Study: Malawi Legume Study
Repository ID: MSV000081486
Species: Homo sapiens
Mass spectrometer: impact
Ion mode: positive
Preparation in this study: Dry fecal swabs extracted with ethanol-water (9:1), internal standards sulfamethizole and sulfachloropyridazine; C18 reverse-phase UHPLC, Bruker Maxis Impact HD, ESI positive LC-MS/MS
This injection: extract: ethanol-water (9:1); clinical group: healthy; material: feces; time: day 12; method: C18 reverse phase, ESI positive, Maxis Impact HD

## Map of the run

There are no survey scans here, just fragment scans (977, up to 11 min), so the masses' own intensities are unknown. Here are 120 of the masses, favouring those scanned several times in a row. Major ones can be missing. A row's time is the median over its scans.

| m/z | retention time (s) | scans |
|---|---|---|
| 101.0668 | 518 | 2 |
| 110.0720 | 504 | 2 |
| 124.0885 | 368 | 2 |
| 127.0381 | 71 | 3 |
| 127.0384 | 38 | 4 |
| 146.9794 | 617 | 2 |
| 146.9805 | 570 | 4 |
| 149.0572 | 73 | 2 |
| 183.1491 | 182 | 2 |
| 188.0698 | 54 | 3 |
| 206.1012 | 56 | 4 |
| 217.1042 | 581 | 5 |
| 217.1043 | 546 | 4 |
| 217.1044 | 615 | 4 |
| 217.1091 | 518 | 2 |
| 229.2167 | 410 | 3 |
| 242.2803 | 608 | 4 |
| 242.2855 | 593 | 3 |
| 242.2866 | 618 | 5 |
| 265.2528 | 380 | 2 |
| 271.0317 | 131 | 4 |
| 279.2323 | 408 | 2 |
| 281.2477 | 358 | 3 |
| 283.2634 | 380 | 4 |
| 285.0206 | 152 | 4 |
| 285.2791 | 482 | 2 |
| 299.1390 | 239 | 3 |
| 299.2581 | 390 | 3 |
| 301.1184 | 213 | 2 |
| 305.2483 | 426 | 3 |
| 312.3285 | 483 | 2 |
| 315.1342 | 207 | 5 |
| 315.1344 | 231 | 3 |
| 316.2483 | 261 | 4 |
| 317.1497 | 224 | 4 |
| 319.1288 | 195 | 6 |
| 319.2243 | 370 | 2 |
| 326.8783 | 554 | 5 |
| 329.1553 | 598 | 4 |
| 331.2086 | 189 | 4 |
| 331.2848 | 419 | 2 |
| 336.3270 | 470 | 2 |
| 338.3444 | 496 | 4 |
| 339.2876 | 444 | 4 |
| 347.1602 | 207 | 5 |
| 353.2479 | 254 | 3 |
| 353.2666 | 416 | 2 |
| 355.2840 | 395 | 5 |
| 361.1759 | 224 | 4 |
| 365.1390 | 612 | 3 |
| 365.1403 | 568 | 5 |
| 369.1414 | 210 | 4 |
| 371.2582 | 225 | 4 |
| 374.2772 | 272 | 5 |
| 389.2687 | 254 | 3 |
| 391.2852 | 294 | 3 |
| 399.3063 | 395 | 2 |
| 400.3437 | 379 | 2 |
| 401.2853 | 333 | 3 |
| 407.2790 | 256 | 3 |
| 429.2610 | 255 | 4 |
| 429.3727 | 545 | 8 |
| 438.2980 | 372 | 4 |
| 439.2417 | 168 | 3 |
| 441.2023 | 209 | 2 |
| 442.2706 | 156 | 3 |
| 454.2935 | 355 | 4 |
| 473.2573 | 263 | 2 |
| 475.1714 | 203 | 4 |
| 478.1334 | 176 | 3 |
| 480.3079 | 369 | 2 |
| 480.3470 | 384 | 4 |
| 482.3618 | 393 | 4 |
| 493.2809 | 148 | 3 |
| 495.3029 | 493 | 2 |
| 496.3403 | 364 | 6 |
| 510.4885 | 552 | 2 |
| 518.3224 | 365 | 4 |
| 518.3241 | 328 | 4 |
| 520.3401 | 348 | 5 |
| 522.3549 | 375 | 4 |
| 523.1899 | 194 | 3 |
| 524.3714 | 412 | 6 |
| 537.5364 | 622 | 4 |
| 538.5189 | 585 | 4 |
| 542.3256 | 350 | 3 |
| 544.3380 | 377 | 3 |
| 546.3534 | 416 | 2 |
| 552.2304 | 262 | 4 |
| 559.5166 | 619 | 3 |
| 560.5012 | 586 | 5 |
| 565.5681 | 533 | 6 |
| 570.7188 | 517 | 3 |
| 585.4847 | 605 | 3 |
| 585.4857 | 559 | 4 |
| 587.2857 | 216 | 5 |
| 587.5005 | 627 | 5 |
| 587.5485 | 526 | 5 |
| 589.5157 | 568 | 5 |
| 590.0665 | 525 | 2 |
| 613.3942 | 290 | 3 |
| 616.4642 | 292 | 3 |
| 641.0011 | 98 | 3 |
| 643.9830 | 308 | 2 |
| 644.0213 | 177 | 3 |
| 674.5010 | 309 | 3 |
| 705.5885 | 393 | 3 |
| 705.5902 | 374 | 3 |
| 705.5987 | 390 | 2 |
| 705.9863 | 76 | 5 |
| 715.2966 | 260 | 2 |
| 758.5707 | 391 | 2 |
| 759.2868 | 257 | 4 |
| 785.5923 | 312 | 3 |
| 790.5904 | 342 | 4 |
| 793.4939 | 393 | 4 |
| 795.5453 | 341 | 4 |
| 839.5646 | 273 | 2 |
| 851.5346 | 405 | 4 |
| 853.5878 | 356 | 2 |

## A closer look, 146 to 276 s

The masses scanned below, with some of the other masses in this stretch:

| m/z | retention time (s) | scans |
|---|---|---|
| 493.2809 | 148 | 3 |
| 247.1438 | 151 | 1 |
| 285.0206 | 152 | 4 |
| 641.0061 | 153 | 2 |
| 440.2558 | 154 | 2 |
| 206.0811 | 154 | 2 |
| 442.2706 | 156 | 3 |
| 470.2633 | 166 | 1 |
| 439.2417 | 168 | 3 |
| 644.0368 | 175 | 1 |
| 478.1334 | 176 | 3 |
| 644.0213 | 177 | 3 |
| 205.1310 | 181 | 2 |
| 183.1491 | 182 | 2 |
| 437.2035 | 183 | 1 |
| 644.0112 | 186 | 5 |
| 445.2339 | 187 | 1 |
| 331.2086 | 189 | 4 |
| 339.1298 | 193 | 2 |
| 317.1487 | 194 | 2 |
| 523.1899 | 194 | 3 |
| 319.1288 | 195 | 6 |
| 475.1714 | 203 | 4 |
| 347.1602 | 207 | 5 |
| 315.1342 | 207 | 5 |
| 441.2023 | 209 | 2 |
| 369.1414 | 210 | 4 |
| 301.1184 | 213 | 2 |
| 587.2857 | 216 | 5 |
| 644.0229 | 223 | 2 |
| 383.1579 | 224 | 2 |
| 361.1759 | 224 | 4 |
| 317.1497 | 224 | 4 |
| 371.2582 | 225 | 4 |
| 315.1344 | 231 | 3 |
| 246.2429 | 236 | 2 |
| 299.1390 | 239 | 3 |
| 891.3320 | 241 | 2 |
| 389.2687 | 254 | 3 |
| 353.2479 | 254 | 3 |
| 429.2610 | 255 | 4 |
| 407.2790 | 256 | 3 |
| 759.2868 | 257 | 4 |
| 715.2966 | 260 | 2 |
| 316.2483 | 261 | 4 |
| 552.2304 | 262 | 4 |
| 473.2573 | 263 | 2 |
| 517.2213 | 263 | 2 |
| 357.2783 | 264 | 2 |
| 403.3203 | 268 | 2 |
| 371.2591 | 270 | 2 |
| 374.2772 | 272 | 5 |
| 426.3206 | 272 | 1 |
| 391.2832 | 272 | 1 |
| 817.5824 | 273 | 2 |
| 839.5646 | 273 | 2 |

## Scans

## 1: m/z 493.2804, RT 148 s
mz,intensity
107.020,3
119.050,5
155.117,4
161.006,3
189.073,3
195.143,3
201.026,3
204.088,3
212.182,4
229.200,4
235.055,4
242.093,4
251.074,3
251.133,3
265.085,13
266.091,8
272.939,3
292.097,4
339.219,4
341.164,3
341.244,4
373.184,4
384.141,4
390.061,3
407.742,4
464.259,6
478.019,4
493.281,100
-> The ion is C28H37N4O4+. This scan alone may not settle the call.

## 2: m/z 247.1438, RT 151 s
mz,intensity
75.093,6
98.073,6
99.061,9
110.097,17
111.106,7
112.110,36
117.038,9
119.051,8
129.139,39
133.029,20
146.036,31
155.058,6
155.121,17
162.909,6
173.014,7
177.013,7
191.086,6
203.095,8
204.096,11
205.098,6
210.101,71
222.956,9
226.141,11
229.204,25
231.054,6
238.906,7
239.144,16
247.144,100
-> Ion formula probably C14H19N2O2+. This scan alone may not settle the call.

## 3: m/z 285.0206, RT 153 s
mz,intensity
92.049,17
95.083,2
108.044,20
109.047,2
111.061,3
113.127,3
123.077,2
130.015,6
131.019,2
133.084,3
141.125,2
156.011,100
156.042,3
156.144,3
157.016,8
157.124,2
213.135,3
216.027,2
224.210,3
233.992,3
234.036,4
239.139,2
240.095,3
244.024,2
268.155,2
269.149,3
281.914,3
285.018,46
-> Tentatively Sulfachloropyridazine, Nc1ccc(S(=O)(=O)Nc2ccc(Cl)nn2)cc1 (C10H9ClN4O2S, [M+H]+). This scan alone may not settle the call. Confidence 0.52.
Peak formulas, by exact mass: 92.049 C6H6N+ | 108.044 C6H6NO+ | 156.011 C6H6NO2S+ | 285.018 C10H10ClN4O2S+ (precursor)
Structure candidates for C10H9ClN4O2S [M+H]+, most likely first: Sulfachloropyridazine, Nc1ccc(S(=O)(=O)Nc2ccc(Cl)nn2)cc1 (0.52) | Sulfaclozine, Nc1ccc(S(=O)(=O)Nc2cncc(Cl)n2)cc1 (0.27) | other (0.21)

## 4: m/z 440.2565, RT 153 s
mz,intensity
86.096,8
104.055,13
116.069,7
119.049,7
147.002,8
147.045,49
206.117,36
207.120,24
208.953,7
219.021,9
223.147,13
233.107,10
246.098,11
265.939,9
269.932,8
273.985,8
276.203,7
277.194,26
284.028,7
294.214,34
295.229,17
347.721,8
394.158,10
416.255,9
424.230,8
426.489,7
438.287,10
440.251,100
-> The ion is C25H34N3O4+. This scan alone may not settle the call.

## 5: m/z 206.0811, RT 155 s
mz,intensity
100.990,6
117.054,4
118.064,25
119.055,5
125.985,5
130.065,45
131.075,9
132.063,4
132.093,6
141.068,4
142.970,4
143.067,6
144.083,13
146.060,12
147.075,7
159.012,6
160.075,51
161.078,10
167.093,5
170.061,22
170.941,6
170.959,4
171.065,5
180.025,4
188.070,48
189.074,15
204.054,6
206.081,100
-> Likely Indolelactic acid, O=C(O)C(O)Cc1c[nH]c2ccccc12 (C11H11NO3, [M+H]+). This scan alone may not settle the call. Confidence 0.85.
Peak formulas, by exact mass: 117.054 C5H9O3+ | 130.065 C9H8N+ indolylmethyl (quinolinium) | 132.093 C10H12+• | 146.060 C9H8NO+ | 160.075 C10H10NO+ | 188.070 C11H10NO2+ | 206.081 C11H12NO3+ (precursor)
Structure candidates for C11H11NO3 [M+H]+, most likely first: Indolelactic acid, O=C(O)C(O)Cc1c[nH]c2ccccc12 (0.85) | other (0.15)

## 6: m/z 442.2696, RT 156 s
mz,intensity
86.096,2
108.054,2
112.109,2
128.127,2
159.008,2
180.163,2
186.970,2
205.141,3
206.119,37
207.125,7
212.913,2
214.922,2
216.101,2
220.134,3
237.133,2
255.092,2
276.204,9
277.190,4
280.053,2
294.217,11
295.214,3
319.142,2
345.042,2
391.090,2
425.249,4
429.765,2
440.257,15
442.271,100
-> Ion formula probably C25H36N3O4+. This scan alone may not settle the call.

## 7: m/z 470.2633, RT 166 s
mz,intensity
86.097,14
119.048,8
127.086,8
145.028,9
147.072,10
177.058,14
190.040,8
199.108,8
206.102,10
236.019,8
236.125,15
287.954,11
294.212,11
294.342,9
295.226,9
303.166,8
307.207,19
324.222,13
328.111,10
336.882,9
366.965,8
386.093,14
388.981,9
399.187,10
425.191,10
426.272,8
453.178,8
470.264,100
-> Ion formula probably C26H36N3O5+. This scan alone may not settle the call.

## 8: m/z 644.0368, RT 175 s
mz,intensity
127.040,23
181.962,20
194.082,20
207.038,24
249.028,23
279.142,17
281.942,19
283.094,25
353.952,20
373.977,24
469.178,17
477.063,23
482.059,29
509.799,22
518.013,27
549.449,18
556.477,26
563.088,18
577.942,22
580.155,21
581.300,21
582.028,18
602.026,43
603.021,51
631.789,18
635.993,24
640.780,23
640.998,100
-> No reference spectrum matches. Formula: undetermined. Neutral losses: C2H2O to 602.026. Low-mass fragments fit 127.040 C6H7O3+.

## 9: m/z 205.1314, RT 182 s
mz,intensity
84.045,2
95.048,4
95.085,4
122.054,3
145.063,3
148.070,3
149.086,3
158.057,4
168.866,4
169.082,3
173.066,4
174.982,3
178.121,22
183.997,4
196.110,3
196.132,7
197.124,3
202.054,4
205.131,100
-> The ion is C10H18N2NaO+. This scan alone may not settle the call.

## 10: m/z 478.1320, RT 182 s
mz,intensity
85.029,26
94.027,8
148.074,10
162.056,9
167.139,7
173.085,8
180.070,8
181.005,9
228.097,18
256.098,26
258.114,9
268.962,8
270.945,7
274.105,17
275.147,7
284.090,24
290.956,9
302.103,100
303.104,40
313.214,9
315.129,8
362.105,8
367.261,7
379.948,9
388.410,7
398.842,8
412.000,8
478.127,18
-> Ion formula probably C22H24NO11+. This scan alone may not settle the call. Confidence 0.71.
Peak formulas, by exact mass: 256.098 C15H14NO3+ | 274.105 C12H18O7+• | 284.090 C16H14NO4+ | 302.103 C16H16NO5+

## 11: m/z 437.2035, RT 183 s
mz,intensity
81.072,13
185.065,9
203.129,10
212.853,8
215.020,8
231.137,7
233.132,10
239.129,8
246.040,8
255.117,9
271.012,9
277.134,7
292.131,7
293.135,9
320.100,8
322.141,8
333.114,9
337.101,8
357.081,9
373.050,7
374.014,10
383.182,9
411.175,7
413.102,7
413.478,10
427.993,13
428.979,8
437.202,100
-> Ion formula probably C23H30N2NaO5+. This scan alone may not settle the call.

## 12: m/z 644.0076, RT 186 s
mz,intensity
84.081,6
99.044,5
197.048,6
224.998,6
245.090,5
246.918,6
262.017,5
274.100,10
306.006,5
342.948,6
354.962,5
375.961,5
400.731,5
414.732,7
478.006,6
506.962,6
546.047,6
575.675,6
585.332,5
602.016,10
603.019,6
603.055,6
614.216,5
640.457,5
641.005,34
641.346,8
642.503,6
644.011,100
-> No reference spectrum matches. Formula: undetermined. Low-mass fragments fit 99.044 C5H7O2+, 84.081 C5H10N+. Often a marker: 84.081 (lysine or pipecolate immonium); isomers are possible.

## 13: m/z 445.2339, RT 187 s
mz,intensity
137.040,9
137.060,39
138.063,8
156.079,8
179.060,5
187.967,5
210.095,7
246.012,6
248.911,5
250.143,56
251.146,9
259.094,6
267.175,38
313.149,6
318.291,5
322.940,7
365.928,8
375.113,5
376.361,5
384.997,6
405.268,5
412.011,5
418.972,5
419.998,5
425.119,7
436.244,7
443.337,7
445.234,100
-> Ion C24H33N2O6+, likely [M+H]+ of C24H32N2O6; structure open. Confidence 0.74.
Peak formulas, by exact mass: 137.060 C8H9O2+ | 179.060 C12H7N2+ | 250.143 C14H20NO3+ | 259.094 C10H15N2O6+ | 267.175 C19H23O+ | 445.234 C24H33N2O6+ (precursor)
Structure candidates for C24H32N2O6 [M+H]+, most likely first: JBIR-94, COc1cc(CCC(=O)NCCCCNC(=O)CCc2ccc(O)c(OC)c2)ccc1O (0.39) | other (0.61)

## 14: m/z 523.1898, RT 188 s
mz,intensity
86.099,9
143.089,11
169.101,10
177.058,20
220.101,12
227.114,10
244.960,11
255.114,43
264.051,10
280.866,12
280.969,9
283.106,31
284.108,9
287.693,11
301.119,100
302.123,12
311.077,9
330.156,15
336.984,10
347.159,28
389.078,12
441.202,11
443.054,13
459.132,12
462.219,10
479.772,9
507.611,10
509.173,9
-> Ion formula probably C28H31N2O6S+. Confidence 0.64.
Peak formulas, by exact mass: 143.089 C8H15S+ | 169.101 C13H13+ | 177.058 C7H13O3S+ | 220.101 C9H18NO3S+ | 255.114 C15H15N2O2+ | 264.051 C12H10NO6+ | 283.106 C16H15N2O3+ | 301.119 C16H17N2O4+ | 330.156 C18H22N2O4+• | 441.202 C24H29N2O6+ | 509.173 C27H29N2O6S+

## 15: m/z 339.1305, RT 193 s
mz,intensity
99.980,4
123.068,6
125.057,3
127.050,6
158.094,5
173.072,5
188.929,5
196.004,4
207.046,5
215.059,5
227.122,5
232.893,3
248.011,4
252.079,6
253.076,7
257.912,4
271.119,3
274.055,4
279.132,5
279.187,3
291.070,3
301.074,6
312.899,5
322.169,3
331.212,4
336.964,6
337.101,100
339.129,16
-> Ion formula probably C17H20N2NaO4+. This ion alone may not settle the call. Much of the strong signal is not assigned to this ion.

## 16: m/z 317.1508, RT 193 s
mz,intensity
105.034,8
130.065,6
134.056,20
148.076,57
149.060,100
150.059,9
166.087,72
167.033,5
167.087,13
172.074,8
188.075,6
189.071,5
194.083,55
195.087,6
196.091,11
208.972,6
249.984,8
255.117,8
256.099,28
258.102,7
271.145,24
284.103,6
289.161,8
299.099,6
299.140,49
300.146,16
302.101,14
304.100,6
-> The ion is C17H21N2O4+. This scan alone may not settle the call. Confidence 0.96.
Peak formulas, by exact mass: 105.034 C7H5O+ | 130.065 C9H8N+ | 148.076 C9H10NO+ | 149.060 C9H9O2+ | 166.087 C9H12NO2+ | 194.083 C13H10N2+• | 271.145 C16H19N2O2+

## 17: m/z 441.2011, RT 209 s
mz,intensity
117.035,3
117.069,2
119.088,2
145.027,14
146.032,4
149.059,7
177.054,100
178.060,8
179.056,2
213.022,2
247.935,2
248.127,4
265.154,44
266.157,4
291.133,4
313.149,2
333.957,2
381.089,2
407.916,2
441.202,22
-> Best structure, with high confidence: Diferuloyl putrescine, COc1cc(C=CC(=O)NCCCCNC(=O)C=Cc2ccc(O)c(OC)c2)ccc1O (C24H28N2O6, [M+H]+). Confidence 0.91.
Peak formulas, by exact mass: 149.059 C9H9O2+ (*C=Cc1ccc(O)c(OC)c1) | 177.054 C10H9O3+ feruloyl acylium | 248.127 C14H18NO3+ (*CCCCNC(=O)C=Cc1ccc(O)c(OC)c1) | 265.154 C14H21N2O3+ (*NCCCCNC(=O)C=Cc1ccc(O)c(OC)c1) | 291.133 C15H19N2O4+ (*C(=O)NCCCCNC(=O)C=Cc1ccc(O)c(OC)c1) | 441.202 C24H29N2O6+ (precursor)
Structure candidates for C24H28N2O6 [M+H]+, most likely first: Diferuloyl putrescine, COc1cc(C=CC(=O)NCCCCNC(=O)C=Cc2ccc(O)c(OC)c2)ccc1O (0.91) | other (0.09)

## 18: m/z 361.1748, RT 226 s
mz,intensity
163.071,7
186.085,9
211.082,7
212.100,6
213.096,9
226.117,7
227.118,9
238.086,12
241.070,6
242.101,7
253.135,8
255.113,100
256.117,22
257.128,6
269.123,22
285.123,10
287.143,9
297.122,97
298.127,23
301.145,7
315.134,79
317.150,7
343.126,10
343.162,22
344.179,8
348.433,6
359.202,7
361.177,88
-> Ion C19H25N2O5+, likely [M+H]+ of C19H24N2O5; structure open. Confidence 0.92.
Peak formulas, by exact mass: 163.071 C5H11N2O4+ | 227.118 C14H15N2O+ | 242.101 C11H16NO5+ | 255.113 C15H15N2O2+ | 257.128 C15H17N2O2+ | 285.123 C16H17N2O3+ | 297.122 C17H17N2O3+ | 315.134 C17H19N2O4+ | 317.150 C17H21N2O4+ | 361.177 C19H25N2O5+ (precursor)

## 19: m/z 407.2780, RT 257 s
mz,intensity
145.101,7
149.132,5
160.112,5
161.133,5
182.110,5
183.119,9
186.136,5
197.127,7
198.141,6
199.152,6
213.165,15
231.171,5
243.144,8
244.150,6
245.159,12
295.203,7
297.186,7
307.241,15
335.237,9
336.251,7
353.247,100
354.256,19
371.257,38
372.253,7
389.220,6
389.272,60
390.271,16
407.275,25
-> The ion is C24H39O5+. Confidence 1.00.
Peak formulas, by exact mass: 145.101 C11H13+ | 149.132 C11H17+ | 161.133 C12H17+ | 295.203 C21H27O+ | 307.241 C23H31+ | 335.237 C24H31O+ | 353.247 C24H33O2+ | 354.256 C24H34O2+• | 371.257 C24H35O3+ | 407.275 C24H39O5+ (precursor)
Structure candidates for C24H38O5 [M+H]+, most likely first: 3-alpha-7-beta-12-keto, CC(CCC(=O)O)C1CCC2C3C(O)CC4CC(O)CCC4(C)C3CC(=O)C12C (0.07) | 7-Ketodeoxycholic acid, CC(CCC(=O)O)C1CCC2C3C(=O)CC4CC(O)CCC4(C)C3CC(O)C12C (0.04) | CC1CCC(=O)OC2CC3C4C(O)CC5CC(O)CCC5(C)C4CC(O)C3(C)C12 (0.03) | other (0.86)

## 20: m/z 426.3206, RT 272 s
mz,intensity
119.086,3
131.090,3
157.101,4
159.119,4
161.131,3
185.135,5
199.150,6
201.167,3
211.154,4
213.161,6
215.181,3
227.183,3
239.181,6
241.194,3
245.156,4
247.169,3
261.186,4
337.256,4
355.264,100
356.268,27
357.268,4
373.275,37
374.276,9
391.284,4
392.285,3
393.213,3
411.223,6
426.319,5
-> Tentatively cholic acid, CC(CCC(=O)O)C1CCC2C3C(O)CC4CC(O)CCC4(C)C3CC(O)C12C or a related isomer (C24H40O5, [M+NH4]+). This scan alone may not settle the call. Confidence 0.64.
Peak formulas, by exact mass: 355.264 C24H35O2+ | 373.275 C24H37O3+ | 391.284 C24H39O4+ | 426.319 C24H44NO5+ (precursor)
Structure candidates for C24H40O5 [M+NH4]+, most likely first: cholic acid, CC(CCC(=O)O)C1CCC2C3C(O)CC4CC(O)CCC4(C)C3CC(O)C12C (0.18) | 1,3,12-Trihydroxycholan-24-oic acid, CC(CCC(=O)O)C1CCC2C3CCC4CC(O)CC(O)C4(C)C3CC(O)C12C (0.05) | avicholic acid, CC(CCC(=O)O)C1C(O)CC2C3C(O)CC4CC(O)CCC4(C)C3CCC21C (0.05) | 1beta,3alpha,7alpha-Trihydroxy-5beta-cholan-24-oic Acid, CC(CCC(=O)O)C1CCC2C3C(O)CC4CC(O)CC(O)C4(C)C3CCC12C (0.04) | CC(CCC(=O)O)C1C(O)CC2C3C(O)CC4CCCCC4(C)C3CC(O)C21C (0.03) | other (0.65)

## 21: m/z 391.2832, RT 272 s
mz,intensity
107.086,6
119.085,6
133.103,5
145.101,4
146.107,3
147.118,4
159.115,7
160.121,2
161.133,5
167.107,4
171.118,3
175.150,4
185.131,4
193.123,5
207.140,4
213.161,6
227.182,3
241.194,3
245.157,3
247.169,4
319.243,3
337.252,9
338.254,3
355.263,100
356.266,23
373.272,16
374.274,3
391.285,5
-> Comes out with scan 20, and the two masses fit one molecule, C24H40O5, as [M+NH4]+ there and [M+H-H2O]+ here. So this ion is probably C24H39O4+.
Peak formulas, by exact mass: 107.086 C8H11+ | 119.085 C9H11+ | 145.101 C11H13+ | 147.118 C11H15+ | 161.133 C12H17+ | 193.123 C12H17O2+ | 337.252 C24H33O+ | 355.263 C24H35O2+ | 373.272 C24H37O3+ | 391.285 C24H39O4+ (precursor)

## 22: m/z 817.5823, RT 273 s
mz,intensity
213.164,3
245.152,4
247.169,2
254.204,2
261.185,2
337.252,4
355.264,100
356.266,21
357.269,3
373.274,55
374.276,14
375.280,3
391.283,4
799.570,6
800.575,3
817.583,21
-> Comes out with scan 20, and together they fit one molecule, C24H40O5, as [M+NH4]+ there and [2M+H]+ here. That would make the ion C48H81O10+.
Peak formulas, by exact mass: 245.152 C16H21O2+ | 337.252 C24H33O+ | 355.264 C24H35O2+ | 373.274 C24H37O3+ | 391.283 C24H39O4+ | 799.570 C48H79O9+ | 817.583 C48H81O10+ (precursor)

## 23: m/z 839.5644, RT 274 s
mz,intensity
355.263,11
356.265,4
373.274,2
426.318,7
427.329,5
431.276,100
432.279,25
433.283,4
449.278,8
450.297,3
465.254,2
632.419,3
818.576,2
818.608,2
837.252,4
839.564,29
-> Elutes with scan 20, and together they fit one molecule, C24H40O5, as [M+NH4]+ there and [2M+Na]+ here. So this ion is probably C48H80NaO10+.
Peak formulas, by exact mass: 355.263 C24H35O2+ | 839.564 C48H80NaO10+ (precursor)

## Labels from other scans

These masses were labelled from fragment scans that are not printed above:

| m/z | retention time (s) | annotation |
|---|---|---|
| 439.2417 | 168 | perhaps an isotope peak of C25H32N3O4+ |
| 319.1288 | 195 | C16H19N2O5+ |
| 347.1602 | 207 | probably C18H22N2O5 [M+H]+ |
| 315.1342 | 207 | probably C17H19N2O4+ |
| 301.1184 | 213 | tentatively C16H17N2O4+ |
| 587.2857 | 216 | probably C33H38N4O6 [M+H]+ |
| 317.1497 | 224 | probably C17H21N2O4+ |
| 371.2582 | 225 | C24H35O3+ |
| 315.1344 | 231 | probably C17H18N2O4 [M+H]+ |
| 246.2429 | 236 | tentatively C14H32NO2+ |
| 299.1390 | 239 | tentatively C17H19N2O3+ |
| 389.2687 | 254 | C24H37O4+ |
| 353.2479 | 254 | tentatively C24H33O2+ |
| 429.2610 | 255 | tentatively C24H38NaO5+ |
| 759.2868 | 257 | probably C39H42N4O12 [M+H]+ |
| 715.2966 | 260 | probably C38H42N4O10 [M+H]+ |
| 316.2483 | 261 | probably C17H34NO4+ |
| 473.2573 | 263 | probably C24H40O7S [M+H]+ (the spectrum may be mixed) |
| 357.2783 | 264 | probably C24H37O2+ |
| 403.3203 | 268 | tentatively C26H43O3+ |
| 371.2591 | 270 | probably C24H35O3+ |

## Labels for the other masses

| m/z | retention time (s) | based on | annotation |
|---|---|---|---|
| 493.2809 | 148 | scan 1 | probably C28H37N4O4+ |
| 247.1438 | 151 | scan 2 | tentatively C14H19N2O2+ |
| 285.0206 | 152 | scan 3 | tentatively Sulfachloropyridazine, C10H9ClN4O2S [M+H]+, often an added standard |
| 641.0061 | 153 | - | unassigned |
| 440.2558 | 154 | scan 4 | probably C25H34N3O4+ |
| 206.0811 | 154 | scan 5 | likely Indolelactic acid, C11H11NO3 [M+H]+ |
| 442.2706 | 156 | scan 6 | tentatively C25H36N3O4+ |
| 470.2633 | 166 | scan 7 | tentatively C26H36N3O5+ |
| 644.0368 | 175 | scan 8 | unassigned |
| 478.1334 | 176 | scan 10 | tentatively C22H24NO11+ |
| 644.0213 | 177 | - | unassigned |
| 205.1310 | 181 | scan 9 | probably C10H18N2NaO+ |
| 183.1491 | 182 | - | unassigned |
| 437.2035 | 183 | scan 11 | tentatively C23H30N2NaO5+ |
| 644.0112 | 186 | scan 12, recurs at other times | unassigned (perhaps background, or a peak's tail) |
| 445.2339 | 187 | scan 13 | probably C24H32N2O6 [M+H]+ |
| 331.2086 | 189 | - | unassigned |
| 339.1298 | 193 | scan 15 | tentatively C17H20N2NaO4+ (the spectrum may be mixed) |
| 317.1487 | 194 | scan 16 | probably C17H21N2O4+ |
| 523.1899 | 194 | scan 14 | tentatively C28H31N2O6S+ |
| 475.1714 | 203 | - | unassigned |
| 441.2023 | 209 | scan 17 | Diferuloyl putrescine, C24H28N2O6 [M+H]+ |
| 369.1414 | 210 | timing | probably [M+Na]+ of the molecule that gives 347.1602 (C18H22N2O5) |
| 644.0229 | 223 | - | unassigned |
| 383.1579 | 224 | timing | probably [M+Na]+ of the molecule that gives 361.1759 (C19H24N2O5) |
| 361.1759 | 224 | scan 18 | probably C19H24N2O5 [M+H]+ |
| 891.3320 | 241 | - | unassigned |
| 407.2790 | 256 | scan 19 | C24H39O5+ |
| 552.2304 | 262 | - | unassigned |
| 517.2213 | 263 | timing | probably [M+2Na-H]+ of the molecule that gives 473.2573 (C24H40O7S) |
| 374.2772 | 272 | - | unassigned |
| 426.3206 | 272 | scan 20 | tentatively cholic acid or an isomer, C24H40O5 [M+NH4]+ |
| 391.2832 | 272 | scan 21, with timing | probably [M+H-H2O]+ of the molecule that gives 426.3206 (tentatively cholic acid or an isomer) |
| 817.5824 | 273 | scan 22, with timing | probably [2M+H]+ of the molecule that gives 426.3206 (tentatively cholic acid or an isomer) |
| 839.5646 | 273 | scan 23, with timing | probably [2M+Na]+ of the molecule that gives 426.3206 (tentatively cholic acid or an isomer) |

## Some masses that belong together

- At 207 s, 2 masses probably come from one molecule, C18H22N2O5: 347.1602 [M+H]+ and 369.1414 [M+Na]+.
- At 224 s, 2 masses probably come from one molecule, C19H24N2O5: 361.1759 [M+H]+ and 383.1579 [M+Na]+.
- At 263 s, 2 masses probably come from one molecule, C24H40O7S: 473.2573 [M+H]+ and 517.2213 [M+2Na-H]+.
- At 272 s, 4 masses probably come from one molecule, tentatively cholic acid or an isomer (C24H40O5): 426.3206 [M+NH4]+, 391.2832 [M+H-H2O]+, 817.5824 [2M+H]+ and 839.5646 [2M+Na]+.